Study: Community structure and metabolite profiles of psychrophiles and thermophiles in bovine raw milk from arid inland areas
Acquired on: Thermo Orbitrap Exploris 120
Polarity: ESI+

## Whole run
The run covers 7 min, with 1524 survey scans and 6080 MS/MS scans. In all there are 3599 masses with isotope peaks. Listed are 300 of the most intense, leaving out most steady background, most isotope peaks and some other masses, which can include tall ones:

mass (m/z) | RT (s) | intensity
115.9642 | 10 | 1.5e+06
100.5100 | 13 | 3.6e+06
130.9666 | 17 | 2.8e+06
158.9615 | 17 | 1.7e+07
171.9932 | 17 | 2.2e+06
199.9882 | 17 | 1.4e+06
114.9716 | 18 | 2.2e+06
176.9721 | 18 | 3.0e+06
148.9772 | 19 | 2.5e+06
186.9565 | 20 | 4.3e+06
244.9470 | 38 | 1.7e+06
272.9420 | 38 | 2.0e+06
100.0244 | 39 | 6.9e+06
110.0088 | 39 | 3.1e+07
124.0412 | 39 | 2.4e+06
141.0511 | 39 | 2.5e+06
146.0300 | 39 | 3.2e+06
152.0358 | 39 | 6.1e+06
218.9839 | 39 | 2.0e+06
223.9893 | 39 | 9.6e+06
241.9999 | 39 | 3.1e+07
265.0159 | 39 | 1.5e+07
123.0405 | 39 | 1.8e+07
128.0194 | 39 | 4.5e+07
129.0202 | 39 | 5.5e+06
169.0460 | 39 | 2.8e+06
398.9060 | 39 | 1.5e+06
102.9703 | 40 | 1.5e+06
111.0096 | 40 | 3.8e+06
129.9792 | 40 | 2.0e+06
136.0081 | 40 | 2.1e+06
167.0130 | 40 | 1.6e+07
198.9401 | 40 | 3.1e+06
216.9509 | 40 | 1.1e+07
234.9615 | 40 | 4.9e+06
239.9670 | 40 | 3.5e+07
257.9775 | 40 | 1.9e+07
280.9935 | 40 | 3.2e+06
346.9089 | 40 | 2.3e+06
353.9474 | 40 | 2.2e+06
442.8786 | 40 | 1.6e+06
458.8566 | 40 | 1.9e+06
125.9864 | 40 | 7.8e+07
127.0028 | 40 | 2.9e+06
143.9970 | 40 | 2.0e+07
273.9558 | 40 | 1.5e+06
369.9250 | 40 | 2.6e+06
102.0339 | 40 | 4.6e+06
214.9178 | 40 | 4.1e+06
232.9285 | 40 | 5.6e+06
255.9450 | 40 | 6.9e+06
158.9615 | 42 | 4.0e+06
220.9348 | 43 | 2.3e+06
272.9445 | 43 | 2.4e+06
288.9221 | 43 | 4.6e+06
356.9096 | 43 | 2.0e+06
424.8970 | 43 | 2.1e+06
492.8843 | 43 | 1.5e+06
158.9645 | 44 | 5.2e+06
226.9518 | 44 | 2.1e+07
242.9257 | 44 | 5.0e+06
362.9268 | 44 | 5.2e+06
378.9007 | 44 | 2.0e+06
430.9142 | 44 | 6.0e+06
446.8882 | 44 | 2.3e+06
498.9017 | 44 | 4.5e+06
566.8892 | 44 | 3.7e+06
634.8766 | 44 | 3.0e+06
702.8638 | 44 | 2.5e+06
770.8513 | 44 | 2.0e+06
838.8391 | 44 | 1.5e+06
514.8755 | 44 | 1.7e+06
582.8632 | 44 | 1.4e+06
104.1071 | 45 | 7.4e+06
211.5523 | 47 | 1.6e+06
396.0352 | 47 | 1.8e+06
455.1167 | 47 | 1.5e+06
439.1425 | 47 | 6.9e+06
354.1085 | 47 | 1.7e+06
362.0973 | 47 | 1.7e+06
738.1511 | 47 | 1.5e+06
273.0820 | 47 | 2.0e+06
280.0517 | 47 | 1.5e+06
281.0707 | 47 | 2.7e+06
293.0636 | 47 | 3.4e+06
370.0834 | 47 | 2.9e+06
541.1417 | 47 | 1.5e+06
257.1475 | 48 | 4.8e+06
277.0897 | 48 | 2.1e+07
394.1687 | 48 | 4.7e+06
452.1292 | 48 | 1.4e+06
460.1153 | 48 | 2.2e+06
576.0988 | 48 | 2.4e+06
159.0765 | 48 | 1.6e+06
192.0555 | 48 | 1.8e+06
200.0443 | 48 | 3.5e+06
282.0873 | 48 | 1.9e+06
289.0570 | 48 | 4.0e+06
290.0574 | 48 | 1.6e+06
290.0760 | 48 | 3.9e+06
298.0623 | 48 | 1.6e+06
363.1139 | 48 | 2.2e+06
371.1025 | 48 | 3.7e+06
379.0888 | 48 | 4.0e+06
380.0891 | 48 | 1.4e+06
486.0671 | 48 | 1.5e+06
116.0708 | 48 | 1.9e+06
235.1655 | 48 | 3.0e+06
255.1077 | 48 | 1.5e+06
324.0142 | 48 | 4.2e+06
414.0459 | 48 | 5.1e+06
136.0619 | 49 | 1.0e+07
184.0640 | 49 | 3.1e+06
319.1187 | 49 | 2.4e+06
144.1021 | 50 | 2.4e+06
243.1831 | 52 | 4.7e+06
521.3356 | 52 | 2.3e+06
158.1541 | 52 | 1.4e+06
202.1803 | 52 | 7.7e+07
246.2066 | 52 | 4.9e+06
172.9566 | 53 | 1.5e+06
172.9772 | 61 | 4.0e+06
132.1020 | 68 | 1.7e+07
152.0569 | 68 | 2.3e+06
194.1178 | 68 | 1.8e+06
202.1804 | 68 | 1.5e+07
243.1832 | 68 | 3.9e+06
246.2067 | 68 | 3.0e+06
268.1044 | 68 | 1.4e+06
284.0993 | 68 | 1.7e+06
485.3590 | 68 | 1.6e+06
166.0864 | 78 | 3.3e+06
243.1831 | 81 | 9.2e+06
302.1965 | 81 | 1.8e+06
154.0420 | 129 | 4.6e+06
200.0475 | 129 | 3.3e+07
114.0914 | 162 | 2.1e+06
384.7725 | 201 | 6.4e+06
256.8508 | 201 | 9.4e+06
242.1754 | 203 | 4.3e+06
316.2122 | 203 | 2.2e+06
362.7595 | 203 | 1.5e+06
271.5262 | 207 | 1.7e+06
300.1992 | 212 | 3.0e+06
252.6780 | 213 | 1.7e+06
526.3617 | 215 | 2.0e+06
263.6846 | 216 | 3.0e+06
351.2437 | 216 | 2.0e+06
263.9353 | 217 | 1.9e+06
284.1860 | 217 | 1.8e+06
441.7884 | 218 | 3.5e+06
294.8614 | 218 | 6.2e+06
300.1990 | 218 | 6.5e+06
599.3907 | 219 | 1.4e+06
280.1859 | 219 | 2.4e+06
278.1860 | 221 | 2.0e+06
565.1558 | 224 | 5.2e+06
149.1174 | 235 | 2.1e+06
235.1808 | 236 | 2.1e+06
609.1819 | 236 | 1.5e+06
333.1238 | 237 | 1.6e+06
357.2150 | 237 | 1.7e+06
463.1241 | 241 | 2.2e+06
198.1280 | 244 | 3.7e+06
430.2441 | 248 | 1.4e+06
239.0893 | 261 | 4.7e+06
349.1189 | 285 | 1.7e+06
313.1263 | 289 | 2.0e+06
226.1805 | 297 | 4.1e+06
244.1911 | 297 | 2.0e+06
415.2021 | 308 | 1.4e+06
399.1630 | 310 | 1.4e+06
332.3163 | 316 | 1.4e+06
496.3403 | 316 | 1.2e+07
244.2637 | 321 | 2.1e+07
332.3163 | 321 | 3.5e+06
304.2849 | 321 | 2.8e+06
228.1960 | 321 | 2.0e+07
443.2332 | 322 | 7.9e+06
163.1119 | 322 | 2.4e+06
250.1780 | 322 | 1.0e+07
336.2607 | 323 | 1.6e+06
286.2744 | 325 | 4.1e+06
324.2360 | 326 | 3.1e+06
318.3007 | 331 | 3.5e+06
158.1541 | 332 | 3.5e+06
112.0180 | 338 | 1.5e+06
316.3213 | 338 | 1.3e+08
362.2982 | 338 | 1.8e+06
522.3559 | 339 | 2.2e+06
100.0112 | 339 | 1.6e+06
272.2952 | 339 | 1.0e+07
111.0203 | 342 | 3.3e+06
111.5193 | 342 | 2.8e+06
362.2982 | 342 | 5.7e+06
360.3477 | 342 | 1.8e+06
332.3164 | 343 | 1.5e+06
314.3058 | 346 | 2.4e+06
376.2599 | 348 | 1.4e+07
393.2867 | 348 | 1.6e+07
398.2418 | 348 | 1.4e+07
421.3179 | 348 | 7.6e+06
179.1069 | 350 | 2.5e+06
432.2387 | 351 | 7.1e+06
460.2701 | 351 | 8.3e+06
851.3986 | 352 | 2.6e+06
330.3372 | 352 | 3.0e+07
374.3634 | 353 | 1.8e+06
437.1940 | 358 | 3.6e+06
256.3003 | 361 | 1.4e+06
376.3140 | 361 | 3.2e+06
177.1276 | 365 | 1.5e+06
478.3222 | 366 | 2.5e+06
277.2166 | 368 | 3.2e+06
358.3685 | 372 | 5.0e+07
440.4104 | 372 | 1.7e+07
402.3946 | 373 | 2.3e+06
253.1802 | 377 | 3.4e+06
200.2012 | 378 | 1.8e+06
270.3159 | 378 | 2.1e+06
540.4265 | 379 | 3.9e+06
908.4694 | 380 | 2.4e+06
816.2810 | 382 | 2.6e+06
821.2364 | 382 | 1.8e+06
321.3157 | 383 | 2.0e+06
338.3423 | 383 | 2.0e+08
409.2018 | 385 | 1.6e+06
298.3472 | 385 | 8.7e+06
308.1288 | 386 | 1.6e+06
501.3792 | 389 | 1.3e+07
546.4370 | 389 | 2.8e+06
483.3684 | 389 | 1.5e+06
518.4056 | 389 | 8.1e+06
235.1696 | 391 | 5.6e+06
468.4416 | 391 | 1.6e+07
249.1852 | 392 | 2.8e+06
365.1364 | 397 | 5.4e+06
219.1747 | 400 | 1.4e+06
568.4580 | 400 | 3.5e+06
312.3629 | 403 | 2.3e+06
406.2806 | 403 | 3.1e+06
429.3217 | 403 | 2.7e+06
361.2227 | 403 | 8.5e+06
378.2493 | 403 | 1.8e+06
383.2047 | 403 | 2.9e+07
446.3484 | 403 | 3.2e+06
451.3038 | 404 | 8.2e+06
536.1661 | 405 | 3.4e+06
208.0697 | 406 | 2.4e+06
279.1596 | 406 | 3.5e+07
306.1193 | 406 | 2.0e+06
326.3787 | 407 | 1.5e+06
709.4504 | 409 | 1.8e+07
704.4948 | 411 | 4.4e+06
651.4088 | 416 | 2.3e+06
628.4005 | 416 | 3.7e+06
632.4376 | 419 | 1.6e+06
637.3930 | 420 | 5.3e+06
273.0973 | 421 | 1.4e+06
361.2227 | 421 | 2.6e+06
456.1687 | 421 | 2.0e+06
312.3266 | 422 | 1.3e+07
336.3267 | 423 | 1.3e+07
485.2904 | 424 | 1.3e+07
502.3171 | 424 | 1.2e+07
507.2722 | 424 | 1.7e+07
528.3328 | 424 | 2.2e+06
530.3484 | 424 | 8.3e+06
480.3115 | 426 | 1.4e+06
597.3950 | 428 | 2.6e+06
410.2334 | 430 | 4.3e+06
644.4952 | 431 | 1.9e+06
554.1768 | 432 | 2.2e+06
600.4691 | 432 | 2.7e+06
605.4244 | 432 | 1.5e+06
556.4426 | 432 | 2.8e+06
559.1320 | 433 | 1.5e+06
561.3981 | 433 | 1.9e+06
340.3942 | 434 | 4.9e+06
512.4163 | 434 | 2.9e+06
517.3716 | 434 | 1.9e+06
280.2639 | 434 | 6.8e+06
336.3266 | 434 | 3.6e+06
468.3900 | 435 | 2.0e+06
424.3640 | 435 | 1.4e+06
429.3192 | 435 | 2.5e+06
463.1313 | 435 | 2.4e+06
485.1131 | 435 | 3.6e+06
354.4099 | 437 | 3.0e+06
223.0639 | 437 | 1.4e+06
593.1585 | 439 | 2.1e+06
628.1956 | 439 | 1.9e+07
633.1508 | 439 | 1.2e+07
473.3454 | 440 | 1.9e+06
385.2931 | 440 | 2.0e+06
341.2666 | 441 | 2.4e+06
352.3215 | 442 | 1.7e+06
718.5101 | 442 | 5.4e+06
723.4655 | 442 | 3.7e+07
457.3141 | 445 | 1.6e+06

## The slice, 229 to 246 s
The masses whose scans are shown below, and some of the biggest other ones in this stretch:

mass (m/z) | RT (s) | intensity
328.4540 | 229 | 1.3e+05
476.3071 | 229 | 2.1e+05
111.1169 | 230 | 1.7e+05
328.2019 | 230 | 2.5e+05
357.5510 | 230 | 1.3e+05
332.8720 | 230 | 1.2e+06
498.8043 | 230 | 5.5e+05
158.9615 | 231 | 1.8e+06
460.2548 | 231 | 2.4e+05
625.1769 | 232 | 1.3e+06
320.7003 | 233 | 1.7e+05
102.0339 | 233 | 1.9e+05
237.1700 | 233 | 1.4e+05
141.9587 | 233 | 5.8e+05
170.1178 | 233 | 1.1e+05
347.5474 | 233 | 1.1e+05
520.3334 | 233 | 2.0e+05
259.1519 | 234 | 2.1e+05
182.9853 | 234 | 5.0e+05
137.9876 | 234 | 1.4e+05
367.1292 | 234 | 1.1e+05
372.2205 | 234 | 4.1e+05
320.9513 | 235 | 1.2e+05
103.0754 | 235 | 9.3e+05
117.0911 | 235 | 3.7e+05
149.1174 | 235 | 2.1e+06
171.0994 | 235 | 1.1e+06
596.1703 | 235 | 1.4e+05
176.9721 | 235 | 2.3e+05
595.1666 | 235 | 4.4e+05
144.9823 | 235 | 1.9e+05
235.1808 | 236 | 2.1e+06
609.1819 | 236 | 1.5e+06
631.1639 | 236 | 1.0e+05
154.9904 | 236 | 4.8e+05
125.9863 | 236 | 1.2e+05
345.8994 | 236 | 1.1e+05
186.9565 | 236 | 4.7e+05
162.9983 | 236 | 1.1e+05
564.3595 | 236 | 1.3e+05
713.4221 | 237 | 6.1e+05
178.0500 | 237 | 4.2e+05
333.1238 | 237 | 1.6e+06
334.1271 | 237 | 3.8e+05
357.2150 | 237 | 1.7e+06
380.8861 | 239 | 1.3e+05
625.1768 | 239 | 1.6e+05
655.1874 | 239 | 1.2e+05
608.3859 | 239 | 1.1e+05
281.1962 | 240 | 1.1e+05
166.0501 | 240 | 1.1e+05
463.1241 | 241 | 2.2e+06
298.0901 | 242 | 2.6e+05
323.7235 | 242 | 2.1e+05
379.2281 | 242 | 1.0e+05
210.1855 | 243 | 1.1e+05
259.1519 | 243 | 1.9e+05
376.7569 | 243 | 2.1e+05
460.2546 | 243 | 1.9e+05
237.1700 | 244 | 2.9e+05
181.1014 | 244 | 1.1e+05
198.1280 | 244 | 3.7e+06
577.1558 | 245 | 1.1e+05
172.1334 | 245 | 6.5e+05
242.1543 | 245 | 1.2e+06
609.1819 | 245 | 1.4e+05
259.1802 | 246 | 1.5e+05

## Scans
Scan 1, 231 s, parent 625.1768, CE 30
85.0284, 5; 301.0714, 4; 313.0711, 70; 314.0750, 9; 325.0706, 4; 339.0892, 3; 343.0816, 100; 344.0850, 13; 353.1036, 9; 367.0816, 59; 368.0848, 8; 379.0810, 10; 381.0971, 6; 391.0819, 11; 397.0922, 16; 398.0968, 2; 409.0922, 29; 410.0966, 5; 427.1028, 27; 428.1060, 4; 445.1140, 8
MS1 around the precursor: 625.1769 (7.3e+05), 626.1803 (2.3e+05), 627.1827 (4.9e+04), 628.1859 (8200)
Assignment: The ion is C28H33O16+. (p = 1.00). Likely class: Flavonoids.
Annotated peaks: 85.0284: C4H5O2+ | 301.0714: C16H13O6+ | 313.0711: C17H13O6+ | 343.0816: C18H15O7+ | 367.0816: C20H15O7+ | 381.0971: C21H17O7+ | 397.0922: C21H17O8+ | 427.1028: C22H19O9+ | 445.1140: C22H21O10+

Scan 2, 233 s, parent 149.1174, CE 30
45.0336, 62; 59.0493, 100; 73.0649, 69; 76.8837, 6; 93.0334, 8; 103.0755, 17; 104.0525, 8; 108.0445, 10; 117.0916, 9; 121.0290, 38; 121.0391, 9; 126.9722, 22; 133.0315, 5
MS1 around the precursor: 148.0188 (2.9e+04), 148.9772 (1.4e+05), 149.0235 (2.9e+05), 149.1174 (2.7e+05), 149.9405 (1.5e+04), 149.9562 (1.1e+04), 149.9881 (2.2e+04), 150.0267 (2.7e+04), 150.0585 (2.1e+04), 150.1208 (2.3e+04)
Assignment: Likely formula C7H16O3 ([M+H]+, ion C7H17O3+). (p = 0.99). Likely class: Organooxygen compounds.
Possible structures for C7H16O3 [M+H]+ (probability): 1-ethoxy-2-(2-methoxyethoxy)ethane, CCOCCOCCOC 46% | none of these 54%
Annotated peaks: 45.0336: C2H5O+ | 59.0493: C3H7O+ (loss of C4H10O2) | 73.0649: C4H9O+ (loss of C3H8O2) | 103.0755: C5H11O2+ (loss of C2H6O) | 117.0916: C6H13O2+ (loss of CH4O)

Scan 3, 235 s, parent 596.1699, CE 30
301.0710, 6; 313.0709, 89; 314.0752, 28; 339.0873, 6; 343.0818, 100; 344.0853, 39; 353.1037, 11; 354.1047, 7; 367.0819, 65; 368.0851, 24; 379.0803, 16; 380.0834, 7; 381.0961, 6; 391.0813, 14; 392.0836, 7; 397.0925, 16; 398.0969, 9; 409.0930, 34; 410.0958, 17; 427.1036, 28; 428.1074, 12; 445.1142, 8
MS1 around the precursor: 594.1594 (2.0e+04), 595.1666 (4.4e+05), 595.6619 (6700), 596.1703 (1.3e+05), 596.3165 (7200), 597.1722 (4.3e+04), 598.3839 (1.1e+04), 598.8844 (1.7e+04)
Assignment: The ion is C27H31O15+. (p = 0.98) Likely class: Flavonoids. What was isolated is the M+1 isotope of that ion.

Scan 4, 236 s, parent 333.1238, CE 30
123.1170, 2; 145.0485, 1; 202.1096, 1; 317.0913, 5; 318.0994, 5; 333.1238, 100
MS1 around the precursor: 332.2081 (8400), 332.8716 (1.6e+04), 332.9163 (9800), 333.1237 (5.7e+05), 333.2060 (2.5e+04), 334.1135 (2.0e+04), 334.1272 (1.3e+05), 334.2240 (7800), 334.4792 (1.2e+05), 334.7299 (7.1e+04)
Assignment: Best ion formula, uncertain: C20H17N2O3+.

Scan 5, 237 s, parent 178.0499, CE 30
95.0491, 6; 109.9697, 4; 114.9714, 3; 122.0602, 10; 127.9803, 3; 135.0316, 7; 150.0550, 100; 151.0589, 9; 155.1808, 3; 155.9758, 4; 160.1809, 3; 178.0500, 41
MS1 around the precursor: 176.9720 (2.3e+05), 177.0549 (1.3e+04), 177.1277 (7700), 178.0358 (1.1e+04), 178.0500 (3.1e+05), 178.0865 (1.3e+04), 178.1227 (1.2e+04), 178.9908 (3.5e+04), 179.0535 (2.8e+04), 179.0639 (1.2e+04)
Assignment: Likely formula C9H7NO3 ([M+H]+, ion C9H8NO3+). (p = 0.81).
Possible structures for C9H7NO3 [M+H]+ (probability): 5-Methoxyisatin, COc1ccc2c(c1)C(=O)C(=O)N2 18% | none of these 82%
Annotated peaks: 95.0491: C6H7O+ (loss of C3HNO2) | 122.0602: C7H8NO+ (loss of C2O2) | 150.0550: C8H8NO2+ (loss of CO) | 178.0500: precursor

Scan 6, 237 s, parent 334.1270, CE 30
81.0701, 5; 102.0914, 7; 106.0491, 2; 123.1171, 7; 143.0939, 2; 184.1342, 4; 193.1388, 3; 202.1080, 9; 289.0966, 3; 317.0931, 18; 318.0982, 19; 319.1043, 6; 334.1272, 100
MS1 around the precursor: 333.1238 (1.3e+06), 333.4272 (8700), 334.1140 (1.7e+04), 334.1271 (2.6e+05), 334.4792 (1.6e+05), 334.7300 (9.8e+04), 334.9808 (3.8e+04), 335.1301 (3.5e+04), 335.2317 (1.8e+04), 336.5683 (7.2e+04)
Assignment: Low-mass fragments fit 123.1171 C9H15+, 102.0914 C5H12NO+, 81.0701 C6H9+. The spectrum may be mixed.

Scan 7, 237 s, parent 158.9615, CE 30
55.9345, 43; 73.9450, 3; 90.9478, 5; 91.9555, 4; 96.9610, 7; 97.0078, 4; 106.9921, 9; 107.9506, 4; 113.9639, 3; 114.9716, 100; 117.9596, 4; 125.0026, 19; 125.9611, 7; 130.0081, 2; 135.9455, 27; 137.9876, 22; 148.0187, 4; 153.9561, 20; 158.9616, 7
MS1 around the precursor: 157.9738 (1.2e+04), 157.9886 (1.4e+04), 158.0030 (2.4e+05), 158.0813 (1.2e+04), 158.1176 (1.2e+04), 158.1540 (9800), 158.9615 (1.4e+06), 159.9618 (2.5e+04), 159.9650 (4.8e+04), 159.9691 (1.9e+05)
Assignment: Reads as salt cluster ion. (p = 0.80)

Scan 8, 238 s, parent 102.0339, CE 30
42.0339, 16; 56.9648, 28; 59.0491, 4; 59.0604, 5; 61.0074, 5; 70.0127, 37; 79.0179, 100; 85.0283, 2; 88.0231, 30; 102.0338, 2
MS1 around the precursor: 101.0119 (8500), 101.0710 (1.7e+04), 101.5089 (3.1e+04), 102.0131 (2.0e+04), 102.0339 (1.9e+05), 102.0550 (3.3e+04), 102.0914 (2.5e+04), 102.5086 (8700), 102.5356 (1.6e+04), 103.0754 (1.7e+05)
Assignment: Not annotated.

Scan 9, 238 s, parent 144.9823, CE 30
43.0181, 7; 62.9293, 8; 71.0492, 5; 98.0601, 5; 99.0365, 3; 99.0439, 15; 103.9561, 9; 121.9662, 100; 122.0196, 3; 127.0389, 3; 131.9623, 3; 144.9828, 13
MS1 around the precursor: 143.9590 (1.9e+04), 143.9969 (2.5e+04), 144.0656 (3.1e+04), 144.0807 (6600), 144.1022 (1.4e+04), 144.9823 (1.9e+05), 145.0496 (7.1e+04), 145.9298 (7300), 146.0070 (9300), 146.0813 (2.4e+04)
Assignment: Reads as inorganic or metal-containing ion. (p = 0.80)

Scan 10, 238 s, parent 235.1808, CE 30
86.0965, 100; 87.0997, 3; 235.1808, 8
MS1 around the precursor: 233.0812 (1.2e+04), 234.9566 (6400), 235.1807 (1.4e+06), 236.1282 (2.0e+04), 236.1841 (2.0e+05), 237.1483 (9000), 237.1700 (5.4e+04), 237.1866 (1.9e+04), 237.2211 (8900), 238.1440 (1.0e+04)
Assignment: Likely formula C14H22N2O ([M+H]+, ion C14H23N2O+). (p = 0.99).
Annotated peaks: 86.0965: C5H12N+ | 235.1808: precursor

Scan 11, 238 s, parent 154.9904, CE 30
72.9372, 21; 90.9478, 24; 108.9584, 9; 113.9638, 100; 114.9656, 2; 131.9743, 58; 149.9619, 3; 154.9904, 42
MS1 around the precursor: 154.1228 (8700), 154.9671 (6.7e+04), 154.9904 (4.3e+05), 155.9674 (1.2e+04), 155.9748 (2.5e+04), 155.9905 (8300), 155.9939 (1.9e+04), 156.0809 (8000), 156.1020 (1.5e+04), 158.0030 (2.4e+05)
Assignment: Reads as inorganic or metal-containing ion. (p = 0.80)

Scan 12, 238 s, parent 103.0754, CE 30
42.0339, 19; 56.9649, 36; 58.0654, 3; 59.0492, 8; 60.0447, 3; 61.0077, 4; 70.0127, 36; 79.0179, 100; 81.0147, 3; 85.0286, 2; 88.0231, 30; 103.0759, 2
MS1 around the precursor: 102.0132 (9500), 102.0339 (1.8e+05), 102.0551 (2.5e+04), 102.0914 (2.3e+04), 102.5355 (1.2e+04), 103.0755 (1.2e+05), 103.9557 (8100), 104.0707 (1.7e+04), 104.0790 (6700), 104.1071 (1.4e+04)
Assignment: Best ion formula, uncertain: C5H11O2+. Possibly formed in the source. Much of the strong signal is not assigned to this ion.

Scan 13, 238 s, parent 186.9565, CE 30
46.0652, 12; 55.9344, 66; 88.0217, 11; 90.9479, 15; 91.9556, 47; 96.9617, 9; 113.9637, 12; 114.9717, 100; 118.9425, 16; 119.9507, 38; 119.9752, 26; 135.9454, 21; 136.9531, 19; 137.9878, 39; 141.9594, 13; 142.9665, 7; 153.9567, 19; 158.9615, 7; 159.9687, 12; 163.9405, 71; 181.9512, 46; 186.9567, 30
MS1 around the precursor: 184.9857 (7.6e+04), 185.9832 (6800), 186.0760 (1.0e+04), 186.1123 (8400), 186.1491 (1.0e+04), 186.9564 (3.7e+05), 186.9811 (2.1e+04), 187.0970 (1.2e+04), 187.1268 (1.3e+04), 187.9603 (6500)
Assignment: Reads as inorganic or metal-containing ion. (p = 0.80)

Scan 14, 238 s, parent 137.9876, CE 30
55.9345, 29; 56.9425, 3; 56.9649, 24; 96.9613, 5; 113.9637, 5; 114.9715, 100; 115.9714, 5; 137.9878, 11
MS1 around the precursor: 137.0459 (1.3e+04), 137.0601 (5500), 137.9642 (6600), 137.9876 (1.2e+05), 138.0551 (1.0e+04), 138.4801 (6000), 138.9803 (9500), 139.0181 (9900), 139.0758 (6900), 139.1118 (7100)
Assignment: Reads as inorganic or metal-containing ion. (p = 0.80)

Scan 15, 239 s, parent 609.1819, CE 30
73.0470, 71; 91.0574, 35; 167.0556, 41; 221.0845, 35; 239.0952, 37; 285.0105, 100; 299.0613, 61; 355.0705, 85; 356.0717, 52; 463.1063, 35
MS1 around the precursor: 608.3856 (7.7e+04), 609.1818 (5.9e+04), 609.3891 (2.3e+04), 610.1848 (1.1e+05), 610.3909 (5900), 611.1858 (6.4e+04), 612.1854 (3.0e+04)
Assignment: Reads as siloxane background ion. (p = 0.95) The spectrum may be mixed.

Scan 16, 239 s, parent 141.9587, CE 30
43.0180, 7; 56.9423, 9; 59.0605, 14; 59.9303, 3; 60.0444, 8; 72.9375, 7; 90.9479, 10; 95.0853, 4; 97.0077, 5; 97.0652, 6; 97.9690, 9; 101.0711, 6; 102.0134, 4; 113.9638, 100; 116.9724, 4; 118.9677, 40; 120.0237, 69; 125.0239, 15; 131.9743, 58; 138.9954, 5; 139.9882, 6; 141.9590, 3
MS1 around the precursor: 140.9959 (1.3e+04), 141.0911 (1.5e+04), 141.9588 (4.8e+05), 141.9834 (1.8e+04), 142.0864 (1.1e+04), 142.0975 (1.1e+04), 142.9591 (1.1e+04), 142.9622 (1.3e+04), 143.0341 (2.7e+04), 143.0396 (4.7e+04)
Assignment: Reads as inorganic or metal-containing ion. (p = 0.80)

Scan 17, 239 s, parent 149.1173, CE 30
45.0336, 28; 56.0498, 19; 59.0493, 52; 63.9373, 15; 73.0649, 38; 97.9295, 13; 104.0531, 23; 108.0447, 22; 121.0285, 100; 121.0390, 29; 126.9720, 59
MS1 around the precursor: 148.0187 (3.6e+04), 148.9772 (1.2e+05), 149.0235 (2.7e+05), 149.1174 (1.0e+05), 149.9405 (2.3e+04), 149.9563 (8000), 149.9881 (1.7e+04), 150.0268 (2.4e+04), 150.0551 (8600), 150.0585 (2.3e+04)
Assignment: Best ion formula, uncertain: C7H17O3+. The call may need more than this one scan. The spectrum may be mixed.

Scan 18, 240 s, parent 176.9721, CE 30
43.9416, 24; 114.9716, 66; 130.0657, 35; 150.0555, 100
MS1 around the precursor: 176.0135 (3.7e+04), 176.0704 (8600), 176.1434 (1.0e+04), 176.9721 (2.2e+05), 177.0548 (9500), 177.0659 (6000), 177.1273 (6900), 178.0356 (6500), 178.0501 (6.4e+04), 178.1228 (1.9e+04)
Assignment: Reads as inorganic or metal-containing ion. This scan alone may not settle the call. (p = 0.78)

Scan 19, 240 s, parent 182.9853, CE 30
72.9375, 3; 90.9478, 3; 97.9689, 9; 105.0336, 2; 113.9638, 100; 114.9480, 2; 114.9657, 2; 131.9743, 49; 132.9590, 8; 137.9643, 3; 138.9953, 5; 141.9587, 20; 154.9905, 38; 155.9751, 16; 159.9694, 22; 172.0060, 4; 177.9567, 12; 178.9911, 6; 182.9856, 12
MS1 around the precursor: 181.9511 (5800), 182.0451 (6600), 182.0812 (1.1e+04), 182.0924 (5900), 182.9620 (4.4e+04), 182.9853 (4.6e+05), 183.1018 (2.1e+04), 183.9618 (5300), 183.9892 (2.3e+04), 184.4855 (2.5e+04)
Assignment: Reads as inorganic or metal-containing ion. (p = 0.80)

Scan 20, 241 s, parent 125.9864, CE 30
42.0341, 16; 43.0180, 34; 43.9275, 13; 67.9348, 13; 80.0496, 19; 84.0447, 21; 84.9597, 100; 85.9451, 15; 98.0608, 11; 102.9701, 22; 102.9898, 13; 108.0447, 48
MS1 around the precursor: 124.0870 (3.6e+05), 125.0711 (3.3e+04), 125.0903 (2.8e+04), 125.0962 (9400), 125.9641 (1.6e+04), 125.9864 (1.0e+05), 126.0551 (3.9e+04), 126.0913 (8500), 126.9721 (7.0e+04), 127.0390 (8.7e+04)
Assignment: Reads as inorganic or metal-containing ion. (p = 0.80)

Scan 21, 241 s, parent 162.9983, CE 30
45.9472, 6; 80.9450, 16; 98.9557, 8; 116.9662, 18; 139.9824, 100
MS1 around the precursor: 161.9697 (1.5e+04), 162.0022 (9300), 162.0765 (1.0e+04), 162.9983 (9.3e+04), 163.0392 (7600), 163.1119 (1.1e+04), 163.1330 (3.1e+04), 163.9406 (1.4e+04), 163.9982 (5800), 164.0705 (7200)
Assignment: Reads as inorganic or metal-containing ion. (p = 0.80)

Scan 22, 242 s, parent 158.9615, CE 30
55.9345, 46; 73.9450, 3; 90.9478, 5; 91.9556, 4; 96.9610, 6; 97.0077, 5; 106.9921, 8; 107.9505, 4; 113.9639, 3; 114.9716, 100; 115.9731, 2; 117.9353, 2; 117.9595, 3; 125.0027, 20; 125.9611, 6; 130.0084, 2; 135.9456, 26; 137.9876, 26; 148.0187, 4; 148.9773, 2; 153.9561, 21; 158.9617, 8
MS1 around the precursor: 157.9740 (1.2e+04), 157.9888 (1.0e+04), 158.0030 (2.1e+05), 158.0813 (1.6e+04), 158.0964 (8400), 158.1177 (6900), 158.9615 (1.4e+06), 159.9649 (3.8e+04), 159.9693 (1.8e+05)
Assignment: Reads as salt cluster ion. (p = 0.80)

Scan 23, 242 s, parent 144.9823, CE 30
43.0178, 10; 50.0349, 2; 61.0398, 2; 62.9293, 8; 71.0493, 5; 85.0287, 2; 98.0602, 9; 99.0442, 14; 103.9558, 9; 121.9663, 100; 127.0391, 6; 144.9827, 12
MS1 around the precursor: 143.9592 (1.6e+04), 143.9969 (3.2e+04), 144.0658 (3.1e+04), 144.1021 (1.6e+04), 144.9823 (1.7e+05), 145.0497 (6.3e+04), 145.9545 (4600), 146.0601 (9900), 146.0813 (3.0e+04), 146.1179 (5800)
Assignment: Reads as inorganic or metal-containing ion. (p = 0.80)

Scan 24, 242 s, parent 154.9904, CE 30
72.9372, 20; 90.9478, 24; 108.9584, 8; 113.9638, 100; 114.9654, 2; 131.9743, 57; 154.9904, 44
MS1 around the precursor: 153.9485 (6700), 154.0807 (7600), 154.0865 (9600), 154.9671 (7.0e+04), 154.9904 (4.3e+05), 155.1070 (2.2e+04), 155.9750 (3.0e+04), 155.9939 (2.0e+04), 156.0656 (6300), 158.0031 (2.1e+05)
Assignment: Reads as inorganic or metal-containing ion. (p = 0.80)

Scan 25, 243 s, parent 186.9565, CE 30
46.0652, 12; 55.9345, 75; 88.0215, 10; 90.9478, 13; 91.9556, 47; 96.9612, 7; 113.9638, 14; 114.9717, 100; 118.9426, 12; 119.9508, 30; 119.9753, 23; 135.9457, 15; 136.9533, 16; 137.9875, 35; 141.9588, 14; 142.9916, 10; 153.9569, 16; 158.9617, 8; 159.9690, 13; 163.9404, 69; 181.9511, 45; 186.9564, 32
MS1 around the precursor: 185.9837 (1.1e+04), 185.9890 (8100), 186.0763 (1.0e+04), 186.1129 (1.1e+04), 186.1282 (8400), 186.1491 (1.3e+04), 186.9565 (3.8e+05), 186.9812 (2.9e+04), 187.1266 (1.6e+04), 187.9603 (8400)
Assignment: Reads as inorganic or metal-containing ion. (p = 0.80)

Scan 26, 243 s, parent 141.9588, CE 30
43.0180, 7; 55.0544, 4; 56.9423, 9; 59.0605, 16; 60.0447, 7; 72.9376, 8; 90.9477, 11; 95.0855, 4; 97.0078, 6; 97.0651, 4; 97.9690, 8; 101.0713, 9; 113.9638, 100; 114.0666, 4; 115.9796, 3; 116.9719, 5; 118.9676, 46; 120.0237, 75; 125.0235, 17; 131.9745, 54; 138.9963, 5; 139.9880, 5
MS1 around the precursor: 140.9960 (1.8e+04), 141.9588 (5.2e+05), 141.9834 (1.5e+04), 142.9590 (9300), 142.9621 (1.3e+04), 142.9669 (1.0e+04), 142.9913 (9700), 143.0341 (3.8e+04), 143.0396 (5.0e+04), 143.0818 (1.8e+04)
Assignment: Reads as inorganic or metal-containing ion. (p = 0.80)

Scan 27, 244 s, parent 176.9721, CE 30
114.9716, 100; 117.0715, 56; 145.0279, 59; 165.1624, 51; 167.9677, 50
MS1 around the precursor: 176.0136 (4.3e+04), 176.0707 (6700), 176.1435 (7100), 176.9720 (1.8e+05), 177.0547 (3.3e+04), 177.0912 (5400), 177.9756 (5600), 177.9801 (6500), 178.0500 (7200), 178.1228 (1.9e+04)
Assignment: Reads as inorganic or metal-containing ion. This scan alone may not settle the call. (p = 0.78)

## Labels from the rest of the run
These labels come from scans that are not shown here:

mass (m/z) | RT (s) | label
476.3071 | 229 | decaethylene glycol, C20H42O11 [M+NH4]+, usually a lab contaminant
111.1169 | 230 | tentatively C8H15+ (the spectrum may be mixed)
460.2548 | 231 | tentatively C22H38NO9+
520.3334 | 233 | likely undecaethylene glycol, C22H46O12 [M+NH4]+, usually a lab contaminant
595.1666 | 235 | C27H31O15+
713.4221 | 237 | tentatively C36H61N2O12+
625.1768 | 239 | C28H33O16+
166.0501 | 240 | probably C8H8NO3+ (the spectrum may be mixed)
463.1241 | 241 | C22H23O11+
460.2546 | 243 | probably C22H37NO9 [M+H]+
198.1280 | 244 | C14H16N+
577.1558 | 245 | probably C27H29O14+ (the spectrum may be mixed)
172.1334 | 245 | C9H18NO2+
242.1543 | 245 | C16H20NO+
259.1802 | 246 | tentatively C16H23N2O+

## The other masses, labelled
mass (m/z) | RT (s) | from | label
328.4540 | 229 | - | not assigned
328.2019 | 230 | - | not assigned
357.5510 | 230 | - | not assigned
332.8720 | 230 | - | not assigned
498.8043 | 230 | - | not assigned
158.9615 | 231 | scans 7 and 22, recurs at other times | probably a salt cluster ion (perhaps background, or a peak's tail)
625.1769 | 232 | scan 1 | C28H33O16+
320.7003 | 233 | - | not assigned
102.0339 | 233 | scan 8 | not assigned
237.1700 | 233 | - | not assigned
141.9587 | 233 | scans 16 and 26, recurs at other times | probably an inorganic or metal-containing ion (perhaps background, or a peak's tail)
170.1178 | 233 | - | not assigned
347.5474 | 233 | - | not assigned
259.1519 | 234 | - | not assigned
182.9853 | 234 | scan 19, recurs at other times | probably an inorganic or metal-containing ion (perhaps background, or a peak's tail)
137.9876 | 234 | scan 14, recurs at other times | probably an inorganic or metal-containing ion (perhaps background, or a peak's tail)
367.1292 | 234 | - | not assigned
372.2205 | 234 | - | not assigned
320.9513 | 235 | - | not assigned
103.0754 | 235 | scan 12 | tentatively C5H11O2+ (the spectrum may be mixed)
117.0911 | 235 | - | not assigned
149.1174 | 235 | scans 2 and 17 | probably C7H16O3 [M+H]+
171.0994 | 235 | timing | probably [M+Na]+ of the molecule that gives 149.1174 (C7H16O3)
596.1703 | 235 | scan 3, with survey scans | probably an isotope peak of 595.1666
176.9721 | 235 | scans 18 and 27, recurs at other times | probably an inorganic or metal-containing ion (perhaps background, or a peak's tail)
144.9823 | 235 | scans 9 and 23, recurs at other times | probably an inorganic or metal-containing ion (perhaps background, or a peak's tail)
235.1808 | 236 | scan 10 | probably C14H22N2O [M+H]+
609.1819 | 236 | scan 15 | probably a siloxane background ion
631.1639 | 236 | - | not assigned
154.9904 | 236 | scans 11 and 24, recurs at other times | probably an inorganic or metal-containing ion (perhaps background, or a peak's tail)
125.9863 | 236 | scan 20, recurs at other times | probably an inorganic or metal-containing ion (perhaps background, or a peak's tail)
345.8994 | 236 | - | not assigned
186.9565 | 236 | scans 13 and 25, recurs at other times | probably an inorganic or metal-containing ion (perhaps background, or a peak's tail)
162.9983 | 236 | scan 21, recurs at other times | probably an inorganic or metal-containing ion (perhaps background, or a peak's tail)
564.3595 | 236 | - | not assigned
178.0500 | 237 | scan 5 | probably C9H7NO3 [M+H]+
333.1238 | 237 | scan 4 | tentatively C20H17N2O3+
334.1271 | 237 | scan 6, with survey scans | probably an isotope peak of 333.1238
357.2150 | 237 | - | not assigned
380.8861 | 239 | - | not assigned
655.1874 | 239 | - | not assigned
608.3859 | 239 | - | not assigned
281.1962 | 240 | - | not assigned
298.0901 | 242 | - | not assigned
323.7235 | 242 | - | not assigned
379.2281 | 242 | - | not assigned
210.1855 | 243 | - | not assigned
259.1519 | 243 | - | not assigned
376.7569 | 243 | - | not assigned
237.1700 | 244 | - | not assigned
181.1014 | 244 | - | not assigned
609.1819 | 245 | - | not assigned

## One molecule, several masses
- At 235 s, 2 masses probably come from one molecule, C7H16O3: 149.1174 [M+H]+ and 171.0994 [M+Na]+.